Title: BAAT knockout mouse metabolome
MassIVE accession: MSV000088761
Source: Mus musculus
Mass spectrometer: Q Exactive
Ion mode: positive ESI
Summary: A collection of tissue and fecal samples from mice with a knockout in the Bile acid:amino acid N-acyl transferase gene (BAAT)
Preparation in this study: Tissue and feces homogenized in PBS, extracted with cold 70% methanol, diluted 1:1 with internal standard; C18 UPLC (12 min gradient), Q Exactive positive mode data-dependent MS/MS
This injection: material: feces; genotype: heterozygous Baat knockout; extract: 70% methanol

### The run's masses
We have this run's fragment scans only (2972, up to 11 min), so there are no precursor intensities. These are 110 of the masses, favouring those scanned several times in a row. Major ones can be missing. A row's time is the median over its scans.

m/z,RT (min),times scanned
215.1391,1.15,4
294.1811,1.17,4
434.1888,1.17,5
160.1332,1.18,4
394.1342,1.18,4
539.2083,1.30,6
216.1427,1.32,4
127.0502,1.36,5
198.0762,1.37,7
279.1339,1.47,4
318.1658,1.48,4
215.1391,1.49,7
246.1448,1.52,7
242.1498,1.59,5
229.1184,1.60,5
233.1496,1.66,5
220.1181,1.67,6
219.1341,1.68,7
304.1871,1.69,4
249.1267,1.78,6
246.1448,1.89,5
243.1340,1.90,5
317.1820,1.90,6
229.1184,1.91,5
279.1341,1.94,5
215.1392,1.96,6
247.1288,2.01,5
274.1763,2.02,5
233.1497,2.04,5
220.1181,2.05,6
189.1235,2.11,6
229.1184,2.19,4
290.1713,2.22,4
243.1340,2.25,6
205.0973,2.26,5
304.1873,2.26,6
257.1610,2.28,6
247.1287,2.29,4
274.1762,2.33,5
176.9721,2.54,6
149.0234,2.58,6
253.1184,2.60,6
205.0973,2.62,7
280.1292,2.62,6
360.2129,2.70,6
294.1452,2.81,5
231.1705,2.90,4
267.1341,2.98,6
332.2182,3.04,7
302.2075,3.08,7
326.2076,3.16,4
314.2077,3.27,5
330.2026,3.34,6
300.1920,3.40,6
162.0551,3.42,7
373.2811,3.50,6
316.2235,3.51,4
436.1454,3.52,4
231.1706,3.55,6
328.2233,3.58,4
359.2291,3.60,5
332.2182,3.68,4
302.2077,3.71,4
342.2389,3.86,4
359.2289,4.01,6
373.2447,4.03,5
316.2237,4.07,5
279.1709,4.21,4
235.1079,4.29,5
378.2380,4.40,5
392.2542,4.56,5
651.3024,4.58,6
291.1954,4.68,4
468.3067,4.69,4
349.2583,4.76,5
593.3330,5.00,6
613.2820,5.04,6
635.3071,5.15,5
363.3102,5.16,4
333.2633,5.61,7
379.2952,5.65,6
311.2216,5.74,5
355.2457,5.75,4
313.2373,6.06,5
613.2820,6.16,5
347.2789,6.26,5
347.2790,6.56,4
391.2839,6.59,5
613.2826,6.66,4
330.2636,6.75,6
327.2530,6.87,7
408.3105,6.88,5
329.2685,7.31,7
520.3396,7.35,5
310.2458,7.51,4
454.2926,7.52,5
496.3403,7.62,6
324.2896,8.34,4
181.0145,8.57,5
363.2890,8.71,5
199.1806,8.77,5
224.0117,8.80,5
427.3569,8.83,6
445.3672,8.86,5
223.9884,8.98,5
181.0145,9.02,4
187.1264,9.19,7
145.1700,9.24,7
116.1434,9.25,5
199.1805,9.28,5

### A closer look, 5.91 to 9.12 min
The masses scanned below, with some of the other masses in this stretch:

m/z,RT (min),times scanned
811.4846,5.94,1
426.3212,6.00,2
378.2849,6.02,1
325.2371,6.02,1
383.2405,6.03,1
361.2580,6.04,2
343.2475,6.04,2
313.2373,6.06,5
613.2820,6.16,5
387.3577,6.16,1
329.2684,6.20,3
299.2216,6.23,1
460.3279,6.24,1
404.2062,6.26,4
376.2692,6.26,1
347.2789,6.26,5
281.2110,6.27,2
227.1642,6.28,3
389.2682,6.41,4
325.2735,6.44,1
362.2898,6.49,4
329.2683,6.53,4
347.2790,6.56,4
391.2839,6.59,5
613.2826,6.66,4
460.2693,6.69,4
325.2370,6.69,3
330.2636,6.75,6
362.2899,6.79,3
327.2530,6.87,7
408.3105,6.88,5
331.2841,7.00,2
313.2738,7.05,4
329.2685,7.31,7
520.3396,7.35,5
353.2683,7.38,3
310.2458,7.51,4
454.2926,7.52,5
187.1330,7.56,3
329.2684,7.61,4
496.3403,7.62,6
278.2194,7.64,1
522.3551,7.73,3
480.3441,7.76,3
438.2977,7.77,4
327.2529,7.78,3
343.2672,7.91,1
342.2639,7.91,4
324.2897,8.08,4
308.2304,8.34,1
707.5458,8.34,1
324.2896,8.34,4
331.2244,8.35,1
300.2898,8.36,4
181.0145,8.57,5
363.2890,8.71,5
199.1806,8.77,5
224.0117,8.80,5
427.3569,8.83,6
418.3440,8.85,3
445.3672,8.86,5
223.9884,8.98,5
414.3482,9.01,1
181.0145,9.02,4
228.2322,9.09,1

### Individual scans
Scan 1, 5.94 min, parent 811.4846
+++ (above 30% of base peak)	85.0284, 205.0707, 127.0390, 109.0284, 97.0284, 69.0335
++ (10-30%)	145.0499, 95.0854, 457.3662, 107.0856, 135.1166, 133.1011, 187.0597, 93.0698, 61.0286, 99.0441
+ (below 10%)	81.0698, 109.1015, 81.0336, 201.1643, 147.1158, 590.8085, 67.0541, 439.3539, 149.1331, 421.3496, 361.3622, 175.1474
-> Likely formula C43H70O14 ([M+H]+, ion C43H71O14+). Estimated probability 0.95. Class: Prenol lipids.
Peak assignments: 457.3662 C30H49O3+; 205.0707 C8H13O6+; 201.1643 C15H21+; 187.0597 C8H11O5+; 175.1474 C13H19+; 149.1331 C11H17+; 145.0499 C6H9O4+; 135.1166 C10H15+; 133.1011 C10H13+; 127.0390 C6H7O3+; 109.1015 C8H13+; 109.0284 C6H5O2+; 107.0856 C8H11+; 99.0441 C5H7O2+; 97.0284 C5H5O2+; 95.0854 C7H11+; 93.0698 C7H9+; 85.0284 C4H5O2+; 81.0698 C6H9+; 81.0336 C5H5O+; 69.0335 C4H5O+; 67.0541 C5H7+; 61.0286 C2H5O2+

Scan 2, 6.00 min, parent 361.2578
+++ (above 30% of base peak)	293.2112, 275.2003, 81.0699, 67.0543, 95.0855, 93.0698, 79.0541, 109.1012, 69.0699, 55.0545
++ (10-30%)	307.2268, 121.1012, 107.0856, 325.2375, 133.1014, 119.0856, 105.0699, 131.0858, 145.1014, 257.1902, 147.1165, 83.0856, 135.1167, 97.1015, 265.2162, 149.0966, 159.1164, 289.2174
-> Likely formula C19H36O6 ([M+H]+, ion C19H37O6+). Estimated probability 0.98. Class: Fatty Acyls.
Peak assignments: 325.2375 C19H33O4+ (2 H2O lost); 307.2268 C19H31O3+ (3 H2O lost); 293.2112 C18H29O3+; 275.2003 C18H27O2+; 265.2162 C17H29O2+; 257.1902 C18H25O+; 159.1164 C12H15+; 149.0966 C10H13O+; 147.1165 C11H15+; 145.1014 C11H13+; 135.1167 C10H15+; 133.1014 C10H13+; 131.0858 C10H11+; 121.1012 C9H13+; 119.0856 C9H11+; 109.1012 C8H13+; 107.0856 C8H11+; 105.0699 C8H9+; 97.1015 C7H13+; 95.0855 C7H11+; 93.0698 C7H9+; 83.0856 C6H11+; 81.0699 C6H9+; 79.0541 C6H7+; 69.0699 C5H9+; 67.0543 C5H7+; 55.0545 C4H7+

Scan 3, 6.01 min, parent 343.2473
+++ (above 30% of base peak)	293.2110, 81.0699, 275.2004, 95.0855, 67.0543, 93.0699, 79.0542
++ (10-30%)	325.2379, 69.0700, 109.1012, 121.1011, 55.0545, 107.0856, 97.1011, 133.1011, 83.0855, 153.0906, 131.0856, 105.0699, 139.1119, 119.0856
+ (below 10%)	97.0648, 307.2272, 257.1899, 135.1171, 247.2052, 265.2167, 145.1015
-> Elutes with scan 2, and together they fit one molecule, C19H36O6, as [M+H]+ there and [M+H-H2O]+ here. So this ion is probably C19H35O5+.
Peak assignments: 307.2272 C19H31O3+ (2 H2O lost); 153.0906 C9H13O2+ (C10H22O3 lost); 145.1015 C11H13+; 139.1119 C9H15O+; 135.1171 C10H15+; 131.0856 C10H11+; 121.1011 C9H13+; 119.0856 C9H11+; 109.1012 C8H13+; 107.0856 C8H11+; 105.0699 C8H9+; 97.1011 C7H13+; 97.0648 C6H9O+; 95.0855 C7H11+; 93.0699 C7H9+; 83.0855 C6H11+; 81.0699 C6H9+; 79.0542 C6H7+; 69.0700 C5H9+; 67.0543 C5H7+; 55.0545 C4H7+

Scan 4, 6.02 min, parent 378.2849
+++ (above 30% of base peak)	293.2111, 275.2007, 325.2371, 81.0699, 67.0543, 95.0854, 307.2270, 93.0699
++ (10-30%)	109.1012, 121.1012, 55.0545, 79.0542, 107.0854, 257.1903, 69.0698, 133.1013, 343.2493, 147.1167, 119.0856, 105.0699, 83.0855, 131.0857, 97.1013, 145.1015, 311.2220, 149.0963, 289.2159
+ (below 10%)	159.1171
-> Comes out with scan 2, and the two masses fit one molecule, C19H36O6, as [M+H]+ there and [M+NH4]+ here. That would make the ion C19H40NO6+.
Peak assignments: 325.2371 C19H33O4+ (2 H2O + NH3 lost); 311.2220 C18H31O4+; 307.2270 C19H31O3+; 293.2111 C18H29O3+; 289.2159 C19H29O2+; 275.2007 C18H27O2+; 159.1171 C12H15+; 149.0963 C10H13O+; 147.1167 C11H15+; 145.1015 C11H13+; 133.1013 C10H13+; 131.0857 C10H11+; 121.1012 C9H13+; 119.0856 C9H11+; 109.1012 C8H13+; 107.0854 C8H11+; 105.0699 C8H9+; 97.1013 C7H13+; 95.0854 C7H11+; 93.0699 C7H9+; 83.0855 C6H11+; 81.0699 C6H9+; 79.0542 C6H7+; 69.0698 C5H9+; 67.0543 C5H7+; 55.0545 C4H7+

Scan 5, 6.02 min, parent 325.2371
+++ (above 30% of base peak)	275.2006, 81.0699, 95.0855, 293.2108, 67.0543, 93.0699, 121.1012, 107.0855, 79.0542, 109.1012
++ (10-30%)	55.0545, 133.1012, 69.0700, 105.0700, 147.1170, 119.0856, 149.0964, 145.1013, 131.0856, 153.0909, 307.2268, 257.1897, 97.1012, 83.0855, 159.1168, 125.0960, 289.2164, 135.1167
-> Elutes with scan 2, and together they fit one molecule, C19H36O6, as [M+H]+ there and [M+H-2H2O]+ here. That would make the ion C19H33O4+.
Peak assignments: 307.2268 C19H31O3+ (H2O lost); 293.2108 C18H29O3+ (CH4O lost); 289.2164 C19H29O2+ (2 H2O lost); 275.2006 C18H27O2+; 257.1897 C18H25O+; 159.1168 C12H15+; 149.0964 C10H13O+ (C9H20O3 lost); 147.1170 C11H15+ (C8H18O4 lost); 145.1013 C11H13+; 135.1167 C10H15+ (C9H18O4 lost); 133.1012 C10H13+ (C9H20O4 lost); 131.0856 C10H11+; 125.0960 C8H13O+; 121.1012 C9H13+; 119.0856 C9H11+; 109.1012 C8H13+; 107.0855 C8H11+; 105.0700 C8H9+; 97.1012 C7H13+; 95.0855 C7H11+; 93.0699 C7H9+; 83.0855 C6H11+; 81.0699 C6H9+; 79.0542 C6H7+; 69.0700 C5H9+; 67.0543 C5H7+; 55.0545 C4H7+

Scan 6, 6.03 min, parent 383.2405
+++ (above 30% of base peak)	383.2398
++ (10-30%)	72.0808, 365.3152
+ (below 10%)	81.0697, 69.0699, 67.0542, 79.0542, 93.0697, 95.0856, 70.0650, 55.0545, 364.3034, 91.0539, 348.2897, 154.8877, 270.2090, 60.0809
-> Appears at about the same time as scan 2, and the two masses fit one molecule, C19H36O6, as [M+H]+ there and [M+Na]+ here. From this scan alone: Small ions: 95.0856 C7H11+, 93.0697 C7H9+, 91.0539 C7H7+, 81.0697 C6H9+, 79.0542 C6H7+, 72.0808 C4H10N+, 70.0650 C4H8N+, 69.0699 C5H9+, 67.0542 C5H7+, 60.0809 C3H10N+, 55.0545 C4H7+. Possible markers: 70.0650 (proline immonium).

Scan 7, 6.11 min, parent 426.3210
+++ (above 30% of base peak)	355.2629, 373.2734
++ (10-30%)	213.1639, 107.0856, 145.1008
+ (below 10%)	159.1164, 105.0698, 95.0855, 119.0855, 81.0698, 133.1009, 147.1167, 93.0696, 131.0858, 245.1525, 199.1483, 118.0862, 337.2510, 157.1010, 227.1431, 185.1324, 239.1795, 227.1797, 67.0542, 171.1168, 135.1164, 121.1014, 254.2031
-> Ion formula C24H44NO5+; adduct and structure open. Estimated probability 1.00. Class: Steroids and steroid derivatives.
Peak assignments: 373.2734 C24H37O3+ (2 H2O + NH3 lost); 355.2629 C24H35O2+; 227.1797 C17H23+; 227.1431 C16H19O+; 213.1639 C16H21+; 199.1483 C15H19+; 185.1324 C14H17+; 171.1168 C13H15+; 159.1164 C12H15+; 157.1010 C12H13+; 147.1167 C11H15+; 145.1008 C11H13+; 135.1164 C10H15+; 133.1009 C10H13+; 131.0858 C10H11+; 121.1014 C9H13+; 119.0855 C9H11+; 107.0856 C8H11+; 105.0698 C8H9+; 95.0855 C7H11+; 93.0696 C7H9+; 81.0698 C6H9+; 67.0542 C5H7+

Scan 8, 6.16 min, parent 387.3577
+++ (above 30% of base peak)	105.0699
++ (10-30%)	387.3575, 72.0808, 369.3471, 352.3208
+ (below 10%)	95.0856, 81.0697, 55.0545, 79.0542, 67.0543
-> Likely formula C22H46N2O3 ([M+H]+, ion C22H47N2O3+). Estimated probability 0.93.
Peak assignments: 387.3575 C22H47N2O3+ precursor; 369.3471 C22H45N2O2+ (H2O lost); 352.3208 C22H42NO2+ (H2O + NH3 lost); 105.0699 C8H9+; 95.0856 C7H11+; 81.0697 C6H9+; 72.0808 C4H10N+

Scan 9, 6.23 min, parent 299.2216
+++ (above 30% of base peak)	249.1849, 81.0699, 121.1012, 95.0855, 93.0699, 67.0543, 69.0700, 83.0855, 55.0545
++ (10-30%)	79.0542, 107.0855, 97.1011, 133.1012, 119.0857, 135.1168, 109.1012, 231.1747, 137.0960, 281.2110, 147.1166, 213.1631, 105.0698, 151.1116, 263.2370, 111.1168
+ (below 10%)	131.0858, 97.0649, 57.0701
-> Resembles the [M+H]+ spectrum of FA 18:2;O (m/z 297.2424); the precursor differs by +O -CH2. Likely C17H30O4, observed as [M+H]+. The formula is firmer than the structure.
Peak assignments: 281.2110 C17H29O3+ (H2O lost); 151.1116 C10H15O+ (C7H16O3 lost); 147.1166 C11H15+; 137.0960 C9H13O+ (C8H18O3 lost); 135.1168 C10H15+ (C7H16O4 lost); 133.1012 C10H13+; 131.0858 C10H11+; 121.1012 C9H13+ (C8H18O4 lost); 119.0857 C9H11+; 111.1168 C8H15+ (C9H16O4 lost); 109.1012 C8H13+ (C9H18O4 lost); 107.0855 C8H11+ (C9H20O4 lost); 105.0698 C8H9+; 97.1011 C7H13+; 97.0649 C6H9O+; 95.0855 C7H11+; 93.0699 C7H9+; 83.0855 C6H11+; 81.0699 C6H9+; 79.0542 C6H7+; 69.0700 C5H9+; 67.0543 C5H7+; 57.0701 C4H9+; 55.0545 C4H7+

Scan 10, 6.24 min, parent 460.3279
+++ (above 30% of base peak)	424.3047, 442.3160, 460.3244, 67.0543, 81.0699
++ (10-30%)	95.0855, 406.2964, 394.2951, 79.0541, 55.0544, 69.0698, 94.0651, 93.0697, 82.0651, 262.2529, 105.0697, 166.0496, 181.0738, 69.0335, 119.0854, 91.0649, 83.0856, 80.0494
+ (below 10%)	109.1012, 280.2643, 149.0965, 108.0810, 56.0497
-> Ion formula C24H46NO7+; adduct and structure open. Estimated probability 0.94.
Peak assignments: 460.3244 C24H46NO7+ precursor; 442.3160 C24H44NO6+ (H2O lost); 424.3047 C24H42NO5+ (2 H2O lost); 406.2964 C24H40NO4+ (3 H2O lost); 394.2951 C23H40NO4+; 280.2643 C18H34NO+ (C6H12O6 lost); 262.2529 C18H32N+ (C6H14O7 lost); 181.0738 C9H11NO3+•; 166.0496 C8H8NO3+; 149.0965 C10H13O+; 119.0854 C9H11+; 109.1012 C8H13+; 108.0810 C7H10N+; 105.0697 C8H9+; 95.0855 C7H11+; 94.0651 C6H8N+; 93.0697 C7H9+; 83.0856 C6H11+; 82.0651 C5H8N+; 81.0699 C6H9+; 80.0494 C5H6N+; 79.0541 C6H7+; 69.0698 C5H9+; 69.0335 C4H5O+; 67.0543 C5H7+; 56.0497 C3H6N+; 55.0544 C4H7+

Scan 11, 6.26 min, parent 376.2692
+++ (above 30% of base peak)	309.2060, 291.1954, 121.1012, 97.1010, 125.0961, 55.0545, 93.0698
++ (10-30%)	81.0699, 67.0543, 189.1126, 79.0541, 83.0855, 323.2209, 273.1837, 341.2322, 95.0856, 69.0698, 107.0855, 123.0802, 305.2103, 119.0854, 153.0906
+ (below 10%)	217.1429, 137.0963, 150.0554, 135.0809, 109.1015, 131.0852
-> Likely formula C19H34O6 ([M+NH4]+, ion C19H38NO6+). Estimated probability 0.98.
Peak assignments: 341.2322 C19H33O5+ (H2O + NH3 lost); 323.2209 C19H31O4+ (2 H2O + NH3 lost); 309.2060 C18H29O4+; 305.2103 C19H29O3+; 291.1954 C18H27O3+; 217.1429 C11H21O4+ (C8H17NO2 lost); 189.1126 C9H17O4+ (C10H21NO2 lost); 153.0906 C9H13O2+; 150.0554 C8H8NO2+; 137.0963 C9H13O+; 135.0809 C9H11O+; 131.0852 C10H11+; 125.0961 C8H13O+; 123.0802 C8H11O+; 121.1012 C9H13+; 119.0854 C9H11+; 109.1015 C8H13+; 107.0855 C8H11+; 97.1010 C7H13+; 95.0856 C7H11+; 93.0698 C7H9+; 83.0855 C6H11+; 81.0699 C6H9+; 79.0541 C6H7+; 69.0698 C5H9+; 67.0543 C5H7+; 55.0545 C4H7+

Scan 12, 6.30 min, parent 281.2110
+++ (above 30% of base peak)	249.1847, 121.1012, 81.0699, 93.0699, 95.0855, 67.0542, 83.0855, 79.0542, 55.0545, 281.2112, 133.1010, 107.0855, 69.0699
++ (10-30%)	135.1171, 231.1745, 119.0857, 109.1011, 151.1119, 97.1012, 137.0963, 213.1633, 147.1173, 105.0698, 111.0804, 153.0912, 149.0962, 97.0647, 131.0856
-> Appears at about the same time as scan 9, and together they fit one molecule, C17H30O4, as [M+H]+ there and [M+H-H2O]+ here. The ion is then C17H29O3+.
Peak assignments: 281.2112 C17H29O3+ precursor; 147.1173 C11H15+ (C6H14O3 lost); 137.0963 C9H13O+ (C8H16O2 lost); 135.1171 C10H15+ (C7H14O3 lost); 133.1010 C10H13+ (C7H16O3 lost); 131.0856 C10H11+; 121.1012 C9H13+ (C8H16O3 lost); 119.0857 C9H11+ (C8H18O3 lost); 111.0804 C7H11O+ (C10H18O2 lost); 109.1011 C8H13+ (C9H16O3 lost); 107.0855 C8H11+ (C9H18O3 lost); 105.0698 C8H9+ (C9H20O3 lost); 97.1012 C7H13+ (C10H16O3 lost); 97.0647 C6H9O+ (C11H20O2 lost); 95.0855 C7H11+ (C10H18O3 lost); 93.0699 C7H9+ (C10H20O3 lost); 83.0855 C6H11+ (C11H18O3 lost); 81.0699 C6H9+; 79.0542 C6H7+; 69.0699 C5H9+; 67.0542 C5H7+; 55.0545 C4H7+

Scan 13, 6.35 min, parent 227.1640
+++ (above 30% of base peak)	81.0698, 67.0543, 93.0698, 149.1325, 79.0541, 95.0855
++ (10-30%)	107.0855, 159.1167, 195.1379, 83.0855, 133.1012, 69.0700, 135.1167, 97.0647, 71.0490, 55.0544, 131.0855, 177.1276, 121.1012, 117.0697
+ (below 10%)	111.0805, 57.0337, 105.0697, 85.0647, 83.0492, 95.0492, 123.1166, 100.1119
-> Ion formula C13H23O3+; adduct and structure open. Estimated probability 1.00. Class: Fatty Acyls.
Peak assignments: 195.1379 C12H19O2+ (CH4O lost); 177.1276 C12H17O+; 159.1167 C12H15+; 149.1325 C11H17+ (C2H6O3 lost); 135.1167 C10H15+ (C3H8O3 lost); 133.1012 C10H13+; 131.0855 C10H11+; 123.1166 C9H15+ (C4H8O3 lost); 121.1012 C9H13+ (C4H10O3 lost); 117.0697 C9H9+; 111.0805 C7H11O+ (C6H12O2 lost); 107.0855 C8H11+ (C5H12O3 lost); 105.0697 C8H9+; 97.0647 C6H9O+ (C7H14O2 lost); 95.0855 C7H11+ (C6H12O3 lost); 95.0492 C6H7O+ (C7H16O2 lost); 93.0698 C7H9+ (C6H14O3 lost); 85.0647 C5H9O+ (C8H14O2 lost); 83.0855 C6H11+ (C7H12O3 lost); 83.0492 C5H7O+ (C8H16O2 lost); 81.0698 C6H9+ (C7H14O3 lost); 79.0541 C6H7+ (C7H16O3 lost); 71.0490 C4H7O+ (C9H16O2 lost); 69.0700 C5H9+ (C8H14O3 lost); 67.0543 C5H7+ (C8H16O3 lost); 57.0337 C3H5O+ (C10H18O2 lost); 55.0544 C4H7+ (C9H16O3 lost)

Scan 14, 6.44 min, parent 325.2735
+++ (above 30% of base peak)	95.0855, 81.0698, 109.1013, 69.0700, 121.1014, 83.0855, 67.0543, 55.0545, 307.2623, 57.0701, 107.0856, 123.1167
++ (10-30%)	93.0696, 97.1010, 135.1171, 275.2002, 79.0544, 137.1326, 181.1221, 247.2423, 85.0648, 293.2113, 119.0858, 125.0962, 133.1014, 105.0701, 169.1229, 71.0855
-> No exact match. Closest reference: FA 16:1 ([M+H-H2O]+ 237.2213), shifted by +88.0524 (+C4H8O2). Ion formula C20H37O3+. The formula is firmer than the structure.
Peak assignments: 307.2623 C20H35O2+ (H2O lost); 181.1221 C11H17O2+ (C9H20O lost); 169.1229 C10H17O2+ (C10H20O lost); 137.1326 C10H17+ (C10H20O3 lost); 135.1171 C10H15+ (C10H22O3 lost); 133.1014 C10H13+; 125.0962 C8H13O+; 123.1167 C9H15+; 121.1014 C9H13+; 119.0858 C9H11+; 109.1013 C8H13+; 107.0856 C8H11+; 105.0701 C8H9+; 97.1010 C7H13+; 95.0855 C7H11+; 93.0696 C7H9+; 85.0648 C5H9O+; 83.0855 C6H11+; 81.0698 C6H9+; 79.0544 C6H7+; 71.0855 C5H11+; 69.0700 C5H9+; 67.0543 C5H7+; 57.0701 C4H9+; 55.0545 C4H7+

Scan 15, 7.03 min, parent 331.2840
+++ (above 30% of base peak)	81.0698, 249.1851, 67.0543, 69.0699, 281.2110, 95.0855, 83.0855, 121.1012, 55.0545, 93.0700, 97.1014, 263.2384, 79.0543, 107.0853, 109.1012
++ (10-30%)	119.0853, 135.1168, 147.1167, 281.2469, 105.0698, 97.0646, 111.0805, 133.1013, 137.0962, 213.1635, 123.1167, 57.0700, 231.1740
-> Likely formula C19H38O4 ([M+H]+, ion C19H39O4+). Estimated probability 0.99. Class: Fatty Acyls.
Peak assignments: 281.2469 C18H33O2+; 147.1167 C11H15+; 137.0962 C9H13O+; 135.1168 C10H15+; 133.1013 C10H13+; 123.1167 C9H15+; 121.1012 C9H13+; 119.0853 C9H11+; 111.0805 C7H11O+; 109.1012 C8H13+; 107.0853 C8H11+; 105.0698 C8H9+; 97.1014 C7H13+; 97.0646 C6H9O+; 95.0855 C7H11+; 93.0700 C7H9+; 83.0855 C6H11+; 81.0698 C6H9+; 79.0543 C6H7+; 69.0699 C5H9+; 67.0543 C5H7+; 57.0700 C4H9+; 55.0545 C4H7+
Structure candidates for C19H38O4 [M+H]+, most likely first: 0.19 methyl 10,18-dihydroxyoctadecanoate, COC(=O)CCCCCCCCC(O)CCCCCCCCO; 0.14 methyl 9,18-dihydroxyoctadecanoate, COC(=O)CCCCCCCC(O)CCCCCCCCCO; 0.04 methyl 9,10-dihydroxyoctadecanoate, CCCCCCCCC(O)C(O)CCCCCCCC(=O)OC; 0.63 none of these

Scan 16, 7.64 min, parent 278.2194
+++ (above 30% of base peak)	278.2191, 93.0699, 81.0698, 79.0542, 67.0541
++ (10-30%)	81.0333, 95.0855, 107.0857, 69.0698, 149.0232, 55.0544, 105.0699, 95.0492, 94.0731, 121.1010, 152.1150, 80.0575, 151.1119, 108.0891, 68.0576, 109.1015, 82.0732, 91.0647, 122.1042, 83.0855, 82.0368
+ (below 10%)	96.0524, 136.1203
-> Ion formula C18H29O2+; adduct and structure open. Estimated probability 0.98. Class: Fatty Acyls. What was isolated is the M+1 isotope of that ion.

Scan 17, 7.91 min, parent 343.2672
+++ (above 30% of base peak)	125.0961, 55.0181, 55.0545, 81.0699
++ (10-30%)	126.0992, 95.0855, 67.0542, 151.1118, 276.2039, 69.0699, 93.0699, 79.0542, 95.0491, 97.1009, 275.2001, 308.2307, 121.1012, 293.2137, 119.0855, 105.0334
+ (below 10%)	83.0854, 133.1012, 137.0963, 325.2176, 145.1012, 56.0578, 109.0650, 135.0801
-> Likely formula C19H32O4 ([M+NH4]+, ion C19H36NO4+). What was isolated is the M+1 isotope of that ion. Estimated probability 0.90.

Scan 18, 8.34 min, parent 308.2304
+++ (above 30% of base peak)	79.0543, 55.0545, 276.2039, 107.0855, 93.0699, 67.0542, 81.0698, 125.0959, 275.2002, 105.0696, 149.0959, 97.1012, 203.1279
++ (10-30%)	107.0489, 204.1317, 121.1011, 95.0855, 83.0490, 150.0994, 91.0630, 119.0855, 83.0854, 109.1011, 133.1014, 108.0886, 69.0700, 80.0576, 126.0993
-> Ion formula C19H31O3+; adduct and structure open. What was isolated is the M+1 isotope of that ion. Estimated probability 0.98.

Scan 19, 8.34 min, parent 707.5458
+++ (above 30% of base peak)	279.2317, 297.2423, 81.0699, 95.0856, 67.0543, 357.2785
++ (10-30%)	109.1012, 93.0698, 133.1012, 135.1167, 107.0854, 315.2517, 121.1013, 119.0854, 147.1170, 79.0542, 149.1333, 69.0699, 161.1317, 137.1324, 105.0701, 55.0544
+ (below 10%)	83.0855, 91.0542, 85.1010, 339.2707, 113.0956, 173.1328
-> Candidate ion formulas, none certain: C42H75O8+, score 0.83. If right, neutral C42H74O8, [M+H]+. Under C42H75O8+: assigned product ions: 357.2785 C24H37O2+, 297.2423 C18H33O3+, 279.2317 C18H31O2+, 173.1328 C13H17+, 161.1317 C12H17+, 149.1333 C11H17+, 147.1170 C11H15+, 137.1324 C10H17+, 135.1167 C10H15+, 133.1012 C10H13+, 121.1013 C9H13+, 119.0854 C9H11+, 113.0956 C7H13O+, 109.1012 C8H13+, 107.0854 C8H11+, 105.0701 C8H9+, 95.0856 C7H11+, 93.0698 C7H9+, 91.0542 C7H7+, 85.1010 C6H13+, 83.0855 C6H11+, 81.0699 C6H9+, 79.0542 C6H7+, 69.0699 C5H9+, 67.0543 C5H7+, 55.0544 C4H7+.

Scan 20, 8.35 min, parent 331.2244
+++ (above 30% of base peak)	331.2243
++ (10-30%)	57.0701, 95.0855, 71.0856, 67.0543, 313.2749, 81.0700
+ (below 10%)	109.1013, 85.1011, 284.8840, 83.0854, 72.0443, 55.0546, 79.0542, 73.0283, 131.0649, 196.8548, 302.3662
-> Ion formula probably C19H32NaO3+. Estimated probability 0.64.
Peak assignments: 331.2243 C19H32NaO3+ precursor; 109.1013 C8H13+; 95.0855 C7H11+; 85.1011 C6H13+; 83.0854 C6H11+; 81.0700 C6H9+; 79.0542 C6H7+; 73.0283 C3H5O2+; 71.0856 C5H11+; 67.0543 C5H7+; 57.0701 C4H9+; 55.0546 C4H7+

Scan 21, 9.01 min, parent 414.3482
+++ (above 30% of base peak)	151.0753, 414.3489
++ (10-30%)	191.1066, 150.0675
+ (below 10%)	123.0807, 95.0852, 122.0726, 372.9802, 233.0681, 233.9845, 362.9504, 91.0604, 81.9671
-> Small ions: 123.0807 C8H11O+, 95.0852 C7H11+.

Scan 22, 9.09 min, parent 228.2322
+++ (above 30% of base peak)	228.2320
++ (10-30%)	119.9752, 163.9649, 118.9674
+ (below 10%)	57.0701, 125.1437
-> Likely inorganic or metal-containing ion. A better scan would help confirm this. Estimated probability 0.78.

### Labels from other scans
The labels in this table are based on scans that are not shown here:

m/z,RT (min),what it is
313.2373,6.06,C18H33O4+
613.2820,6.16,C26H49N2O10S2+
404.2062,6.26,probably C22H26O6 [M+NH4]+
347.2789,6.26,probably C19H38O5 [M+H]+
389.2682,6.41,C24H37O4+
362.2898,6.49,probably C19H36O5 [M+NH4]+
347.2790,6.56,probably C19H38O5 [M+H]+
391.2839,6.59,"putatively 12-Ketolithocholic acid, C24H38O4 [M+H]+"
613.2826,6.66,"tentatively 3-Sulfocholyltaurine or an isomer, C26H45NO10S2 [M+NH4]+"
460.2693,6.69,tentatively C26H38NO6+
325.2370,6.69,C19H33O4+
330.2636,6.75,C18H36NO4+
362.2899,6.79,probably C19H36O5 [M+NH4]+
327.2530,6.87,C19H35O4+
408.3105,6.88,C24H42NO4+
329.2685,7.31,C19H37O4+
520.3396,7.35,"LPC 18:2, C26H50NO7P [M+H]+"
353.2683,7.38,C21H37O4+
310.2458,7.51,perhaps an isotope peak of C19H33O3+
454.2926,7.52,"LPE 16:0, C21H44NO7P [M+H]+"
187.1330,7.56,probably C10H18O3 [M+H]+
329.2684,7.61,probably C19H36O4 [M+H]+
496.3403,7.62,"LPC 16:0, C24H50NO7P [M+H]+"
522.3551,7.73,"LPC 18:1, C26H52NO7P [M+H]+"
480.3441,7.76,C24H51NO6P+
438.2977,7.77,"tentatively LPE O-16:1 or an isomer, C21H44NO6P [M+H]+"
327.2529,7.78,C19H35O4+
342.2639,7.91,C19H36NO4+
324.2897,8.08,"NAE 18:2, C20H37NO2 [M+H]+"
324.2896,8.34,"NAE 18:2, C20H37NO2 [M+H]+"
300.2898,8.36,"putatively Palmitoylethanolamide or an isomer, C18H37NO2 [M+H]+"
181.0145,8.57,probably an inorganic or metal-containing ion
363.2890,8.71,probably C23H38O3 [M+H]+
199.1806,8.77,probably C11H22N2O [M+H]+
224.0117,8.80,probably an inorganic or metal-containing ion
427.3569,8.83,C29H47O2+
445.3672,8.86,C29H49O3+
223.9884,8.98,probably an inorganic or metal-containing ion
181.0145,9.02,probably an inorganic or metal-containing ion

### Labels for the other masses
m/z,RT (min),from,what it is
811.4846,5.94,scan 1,probably C43H70O14 [M+H]+
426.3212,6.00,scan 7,C24H44NO5+
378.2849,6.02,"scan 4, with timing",probably [M+NH4]+ of the molecule that gives 361.2580 (C19H36O6)
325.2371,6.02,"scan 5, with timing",probably [M+H-2H2O]+ of the molecule that gives 361.2580 (C19H36O6)
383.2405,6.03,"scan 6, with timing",probably [M+Na]+ of the molecule that gives 361.2580 (C19H36O6)
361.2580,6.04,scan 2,probably C19H36O6 [M+H]+
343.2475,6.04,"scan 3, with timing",probably [M+H-H2O]+ of the molecule that gives 361.2580 (C19H36O6)
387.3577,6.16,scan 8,probably C22H46N2O3 [M+H]+
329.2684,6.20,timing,probably [M+H-H2O]+ of the molecule that gives 347.2789 (C19H38O5)
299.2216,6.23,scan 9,probably C17H30O4 [M+H]+
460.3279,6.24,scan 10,C24H46NO7+
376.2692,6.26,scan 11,probably C19H34O6 [M+NH4]+
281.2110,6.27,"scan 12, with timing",probably [M+H-H2O]+ of the molecule that gives 299.2216 (C17H30O4)
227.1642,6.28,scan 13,C13H23O3+
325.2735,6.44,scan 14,C20H37O3+
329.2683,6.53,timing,probably [M+H-H2O]+ of the molecule that gives 347.2790 (C19H38O5)
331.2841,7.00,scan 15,probably C19H38O4 [M+H]+
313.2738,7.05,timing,probably [M+H-H2O]+ of the molecule that gives 331.2841 (C19H38O4)
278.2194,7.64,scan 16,perhaps an isotope peak of C18H29O2+
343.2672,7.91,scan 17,perhaps an isotope peak of C19H36NO4+
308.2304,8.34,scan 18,perhaps an isotope peak of C19H31O3+
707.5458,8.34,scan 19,unknown
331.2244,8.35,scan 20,tentatively C19H32NaO3+
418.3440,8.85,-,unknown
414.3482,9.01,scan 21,unknown
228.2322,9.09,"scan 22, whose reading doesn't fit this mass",unknown

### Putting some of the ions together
- At 6.04 min, 5 masses probably come from one molecule, C19H36O6: 361.2580 [M+H]+, 383.2405 [M+Na]+, 378.2849 [M+NH4]+, 343.2475 [M+H-H2O]+ and 325.2371 [M+H-2H2O]+.
- At 6.23 min, 2 masses probably come from one molecule, C17H30O4: 299.2216 [M+H]+ and 281.2110 [M+H-H2O]+.
- At 6.26 min, 2 masses probably come from one molecule, C19H38O5: 347.2789 [M+H]+ and 329.2684 [M+H-H2O]+.
- At 6.56 min, 2 masses probably come from one molecule, C19H38O5: 347.2790 [M+H]+ and 329.2683 [M+H-H2O]+.
- At 7.00 min, 2 masses probably come from one molecule, C19H38O4: 331.2841 [M+H]+ and 313.2738 [M+H-H2O]+.